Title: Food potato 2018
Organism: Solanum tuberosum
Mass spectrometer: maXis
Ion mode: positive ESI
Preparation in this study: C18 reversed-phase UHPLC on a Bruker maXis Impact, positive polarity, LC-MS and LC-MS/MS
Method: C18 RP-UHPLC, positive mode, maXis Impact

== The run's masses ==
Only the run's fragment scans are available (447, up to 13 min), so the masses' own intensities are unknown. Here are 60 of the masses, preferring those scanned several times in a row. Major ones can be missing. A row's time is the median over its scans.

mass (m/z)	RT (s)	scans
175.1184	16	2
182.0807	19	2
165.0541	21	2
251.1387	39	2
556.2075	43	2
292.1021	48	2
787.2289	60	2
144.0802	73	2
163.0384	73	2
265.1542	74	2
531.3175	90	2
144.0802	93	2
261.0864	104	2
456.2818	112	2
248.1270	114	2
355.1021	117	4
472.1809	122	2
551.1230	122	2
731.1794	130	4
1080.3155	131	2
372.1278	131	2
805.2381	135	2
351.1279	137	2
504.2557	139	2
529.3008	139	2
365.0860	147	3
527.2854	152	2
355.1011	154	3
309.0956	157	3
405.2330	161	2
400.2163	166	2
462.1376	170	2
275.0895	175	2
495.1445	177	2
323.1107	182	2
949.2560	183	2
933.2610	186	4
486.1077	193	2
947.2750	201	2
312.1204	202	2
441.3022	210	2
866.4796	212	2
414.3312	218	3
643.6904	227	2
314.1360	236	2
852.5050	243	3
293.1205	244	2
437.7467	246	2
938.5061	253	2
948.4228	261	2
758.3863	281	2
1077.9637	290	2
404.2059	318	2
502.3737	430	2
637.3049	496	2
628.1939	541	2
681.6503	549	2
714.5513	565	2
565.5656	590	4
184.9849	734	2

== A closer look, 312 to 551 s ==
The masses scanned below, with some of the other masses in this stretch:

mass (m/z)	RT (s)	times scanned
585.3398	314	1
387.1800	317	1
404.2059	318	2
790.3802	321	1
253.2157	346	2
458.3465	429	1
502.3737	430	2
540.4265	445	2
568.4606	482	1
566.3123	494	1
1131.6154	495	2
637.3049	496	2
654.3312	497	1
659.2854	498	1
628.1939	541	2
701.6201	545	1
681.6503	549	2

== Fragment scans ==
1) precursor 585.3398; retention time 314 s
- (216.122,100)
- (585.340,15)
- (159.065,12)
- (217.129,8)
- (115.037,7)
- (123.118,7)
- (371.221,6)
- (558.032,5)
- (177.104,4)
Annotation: Tentative composition C29H49N2O10+. (p = 0.58).
Peaks: m/z 115.037 C5H7O3+ | m/z 123.118 C9H15+ | m/z 159.065 C7H11O4+ | m/z 216.122 C10H18NO4+ | m/z 585.340 C29H49N2O10+ (precursor)

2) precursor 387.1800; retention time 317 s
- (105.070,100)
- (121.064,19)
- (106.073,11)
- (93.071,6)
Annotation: [M+H]+ of C22H26O6; best candidate, uncertain: Cc1ccc(C2OC3COC(c4ccc(C)cc4)OC3C(C(O)CO)O2)cc1. (p = 0.51).
Chance of each structure for C22H26O6 [M+H]+: Cc1ccc(C2OC3COC(c4ccc(C)cc4)OC3C(C(O)CO)O2)cc1: 0.51 | Cc1ccc(C2OCC(C3OC(c4ccc(C)cc4)OC3C(O)CO)O2)cc1: 0.05 | Cc1ccc(C2OCC(C(O)C(O)C3COC(c4ccc(C)cc4)O3)O2)cc1: 0.04 | none of these: 0.40
Peaks: m/z 93.071 C7H9+ | m/z 105.070 C8H9+ | m/z 121.064 C8H9O+

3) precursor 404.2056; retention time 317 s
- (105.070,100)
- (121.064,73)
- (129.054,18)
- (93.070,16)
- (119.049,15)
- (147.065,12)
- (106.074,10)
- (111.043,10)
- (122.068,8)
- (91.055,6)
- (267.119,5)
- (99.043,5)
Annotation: Appears at about the same time as scan 2, and together they fit one molecule, C22H26O6, as [M+H]+ there and [M+NH4]+ here. The ion is then C22H30NO6+.
Chance of each structure for C22H26O6 [M+NH4]+: Cc1ccc(C2OC3COC(c4ccc(C)cc4)OC3C(C(O)CO)O2)cc1: 0.47 | Cc1ccc(C2OCC(C(O)C(O)C3COC(c4ccc(C)cc4)O3)O2)cc1: 0.09 | Cc1ccccc1C1OC2COC(c3ccccc3C)OC2C(C(O)CO)O1: 0.04 | Cc1ccc(C2OCC(C3OC(c4ccc(C)cc4)OC3C(O)CO)O2)cc1: 0.03 | none of these: 0.37
Peaks: m/z 91.055 C7H7+ | m/z 93.070 C7H9+ | m/z 99.043 C5H7O2+ | m/z 105.070 C8H9+ | m/z 111.043 C6H7O2+ | m/z 119.049 C8H7O+ | m/z 121.064 C8H9O+ | m/z 129.054 C6H9O3+ | m/z 147.065 C6H11O4+

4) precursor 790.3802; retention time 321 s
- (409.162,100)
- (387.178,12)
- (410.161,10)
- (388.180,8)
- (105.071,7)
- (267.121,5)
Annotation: Ion C44H56NO12+, likely [2M+NH4]+ of C22H26O6; structure open. This ion alone may not settle the call. (p = 0.88).
Peaks: m/z 105.071 C8H9+ | m/z 267.121 C14H19O5+ | m/z 387.178 C22H27O6+ | m/z 388.180 C14H30NO11+ | m/z 409.162 C24H25O6+

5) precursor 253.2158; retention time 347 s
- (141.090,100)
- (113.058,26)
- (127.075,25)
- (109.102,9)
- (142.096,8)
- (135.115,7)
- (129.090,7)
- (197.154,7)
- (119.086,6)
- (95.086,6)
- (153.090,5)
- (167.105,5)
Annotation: Ion C16H29O2+, likely [M+H]+ of C16H28O2; structure open. (p = 0.86).
Peaks: m/z 95.086 C7H11+ (C9H18O2 lost) | m/z 109.102 C8H13+ (C8H16O2 lost) | m/z 113.058 C6H9O2+ (C10H20 lost) | m/z 119.086 C9H11+ | m/z 127.075 C7H11O2+ (C9H18 lost) | m/z 129.090 C7H13O2+ (C9H16 lost) | m/z 135.115 C10H15+ (C6H14O2 lost) | m/z 141.090 C8H13O2+ (C8H16 lost) | m/z 153.090 C9H13O2+ (C7H16 lost) | m/z 167.105 C10H15O2+ (C6H14 lost) | m/z 197.154 C12H21O2+ (C4H8 lost)

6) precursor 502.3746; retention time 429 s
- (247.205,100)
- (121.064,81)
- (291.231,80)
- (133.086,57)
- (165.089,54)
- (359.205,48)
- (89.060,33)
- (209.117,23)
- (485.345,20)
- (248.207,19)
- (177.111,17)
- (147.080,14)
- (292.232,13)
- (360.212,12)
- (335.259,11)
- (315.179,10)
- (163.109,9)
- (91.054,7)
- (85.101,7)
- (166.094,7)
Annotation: Tentatively CCCCCCCCCc1ccc(OCCOCCOCCOCCOCCOCCO)cc1 or a related isomer (C27H48O7, [M+NH4]+). (p = 0.51). Class: Benzene and substituted derivatives.
Chance of each structure for C27H48O7 [M+NH4]+: CCCCCCCCCc1ccc(OCCOCCOCCOCCOCCOCCO)cc1: 0.37 | CCCCCCC(C)(C)c1ccc(OCCOCCOCCOCCOCCOCCO)cc1: 0.29 | CCC(C)CCC(CC)c1ccc(OCCOCCOCCOCCOCCOCCO)cc1: 0.04 | none of these: 0.30
Peaks: m/z 85.101 C6H13+ | m/z 91.054 C7H7+ | m/z 121.064 C8H9O+ | m/z 147.080 C10H11O+ | m/z 165.089 C10H13O2+ | m/z 209.117 C12H17O3+ | m/z 247.205 C17H27O+ | m/z 315.179 C16H27O6+ (C11H25NO lost) | m/z 359.205 C18H31O7+ (C9H21N lost) | m/z 485.345 C27H49O7+ (NH3 lost)

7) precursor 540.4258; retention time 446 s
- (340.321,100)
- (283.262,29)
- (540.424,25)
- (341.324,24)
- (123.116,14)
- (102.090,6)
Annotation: Ion C31H58NO6+, likely [M+H]+ of C31H57NO6; structure open. (p = 0.81). Class: Fatty Acyls.
Chance of each structure for C31H57NO6 [M+H]+: CCCCCCCCCCCCCCCC(=O)OCCN1C(C)(C)CC(OC(=O)CCC(=O)O)CC1(C)C (in silico): 0.23 | none of these: 0.77
Peaks: m/z 102.090 C5H12NO+ | m/z 123.116 C9H15+ | m/z 283.262 C18H35O2+ | m/z 340.321 C21H42NO2+ | m/z 540.424 C31H58NO6+ (precursor)

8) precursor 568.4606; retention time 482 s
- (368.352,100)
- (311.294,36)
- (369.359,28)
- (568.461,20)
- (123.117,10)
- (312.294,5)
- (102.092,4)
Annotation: Ion C33H62NO6+, likely [M+H]+ of C33H61NO6; structure open. (p = 0.88).
Chance of each structure for C33H61NO6 [M+H]+: CCCCCCCCCCCCCCCCCC(=O)OCCN1C(C)(C)CC(OC(=O)CCC(=O)O)CC1(C)C (in silico): 0.22 | none of these: 0.78
Peaks: m/z 102.092 C5H12NO+ | m/z 123.117 C9H15+ | m/z 311.294 C20H39O2+ | m/z 368.352 C23H46NO2+ | m/z 568.461 C33H62NO6+ (precursor)

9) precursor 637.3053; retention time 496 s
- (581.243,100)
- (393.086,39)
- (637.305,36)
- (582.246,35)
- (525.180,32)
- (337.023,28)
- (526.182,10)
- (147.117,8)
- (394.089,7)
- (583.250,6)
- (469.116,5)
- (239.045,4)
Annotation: Precursor loses C4H8 to 581.243. Fragments with one fitting formula: 147.117 C11H15+. No formula scored well. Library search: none.

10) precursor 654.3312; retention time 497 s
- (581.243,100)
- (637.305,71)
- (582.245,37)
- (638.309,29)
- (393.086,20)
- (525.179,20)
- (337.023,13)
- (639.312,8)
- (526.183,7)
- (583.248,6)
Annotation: Tentative composition C33H54NO8P2+. This spectrum alone may not be enough to confirm it. (p = 0.53).
Chance of each structure for C33H50O8P2 [M+NH4]+: CC(C)(C)c1ccc(OP2(=O)OCC3(CO2)COP(=O)(Oc2ccc(C(C)(C)C)cc2C(C)(C)C)OC3)c(C(C)(C)C)c1: 0.25 | none of these: 0.75
Peaks: m/z 393.086 C15H23O8P2+ | m/z 525.179 C25H35O8P2+ (C8H19N lost) | m/z 581.243 C29H43O8P2+ (C4H11N lost) | m/z 637.305 C33H51O8P2+ (NH3 lost)

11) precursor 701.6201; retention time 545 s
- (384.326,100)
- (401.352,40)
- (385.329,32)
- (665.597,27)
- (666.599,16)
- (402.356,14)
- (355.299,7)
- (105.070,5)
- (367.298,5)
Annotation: Tentative composition C44H81N2O4+. (p = 0.67). Class: Fatty Acyls.
Chance of each structure for C44H80N2O4 [M+H]+: CCCCCCC(O)CCCCCCCCCCC(=O)NCc1cccc(CNC(=O)CCCCCCCCCCC(O)CCCCCC)c1: 0.28 | CCCCCCC(O)CCCCCCCCCCC(=O)NCc1ccc(CNC(=O)CCCCCCCCCCC(O)CCCCCC)cc1: 0.17 | CCCCCCCC(O)CCCCCCCCCC(=O)NCc1cccc(CNC(=O)CCCCCCCCCC(O)CCCCCCC)c1: 0.03 | none of these: 0.52
Peaks: m/z 105.070 C8H9+ | m/z 355.299 C25H39O+ | m/z 367.298 C26H39O+ | m/z 384.326 C26H42NO+ | m/z 401.352 C26H45N2O+ | m/z 665.597 C44H77N2O2+ (2 H2O lost)

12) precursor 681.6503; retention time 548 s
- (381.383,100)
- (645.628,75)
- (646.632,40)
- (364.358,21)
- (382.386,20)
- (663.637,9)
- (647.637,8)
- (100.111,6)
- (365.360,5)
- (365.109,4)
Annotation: Tentatively CCCCCCC(O)CCCCCCCCCCC(=O)NCCCCCCNC(=O)CCCCCCCCCCC(O)CCCCCC or a related isomer (C42H84N2O4, [M+H]+). (p = 0.51). Class: Fatty Acyls.
Peaks: m/z 100.111 C6H14N+ | m/z 364.358 C24H46NO+ | m/z 381.383 C24H49N2O+ | m/z 645.628 C42H81N2O2+ (2 H2O lost) | m/z 663.637 C42H83N2O3+ (H2O lost)

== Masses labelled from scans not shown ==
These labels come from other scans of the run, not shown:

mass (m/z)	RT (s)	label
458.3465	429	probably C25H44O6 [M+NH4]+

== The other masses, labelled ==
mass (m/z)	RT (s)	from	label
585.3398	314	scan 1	tentatively C29H49N2O10+
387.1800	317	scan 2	tentatively Cc1ccc(C2OC3COC(c4ccc(C)cc4)OC3C(C(O)CO)O2)cc1, C22H26O6 [M+H]+
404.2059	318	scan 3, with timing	probably [M+NH4]+ of the molecule that gives 387.1800 (C22H26O6)
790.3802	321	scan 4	probably C22H26O6 [2M+NH4]+
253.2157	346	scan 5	probably C16H28O2 [M+H]+
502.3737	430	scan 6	tentatively CCCCCCCCCc1ccc(OCCOCCOCCOCCOCCOCCO)cc1 or an isomer, C27H48O7 [M+NH4]+, usually a lab contaminant
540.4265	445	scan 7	probably C31H57NO6 [M+H]+
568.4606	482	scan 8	probably C33H61NO6 [M+H]+
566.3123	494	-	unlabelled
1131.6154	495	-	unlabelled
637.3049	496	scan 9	unlabelled
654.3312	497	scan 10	tentatively C33H54NO8P2+
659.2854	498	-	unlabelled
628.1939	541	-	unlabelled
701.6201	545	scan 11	tentatively C44H81N2O4+
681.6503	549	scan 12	tentatively CCCCCCC(O)CCCCCCCCCCC(=O)NCCCCCCNC(=O)CCCCCCCCCCC(O)CCCCCC or an isomer, C42H84N2O4 [M+H]+, usually a lab contaminant

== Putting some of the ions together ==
- At 317 s, 2 masses probably come from one molecule, tentatively Cc1ccc(C2OC3COC(c4ccc(C)cc4)OC3C(C(O)CO)O2)cc1 (C22H26O6): 387.1800 [M+H]+ and 404.2059 [M+NH4]+.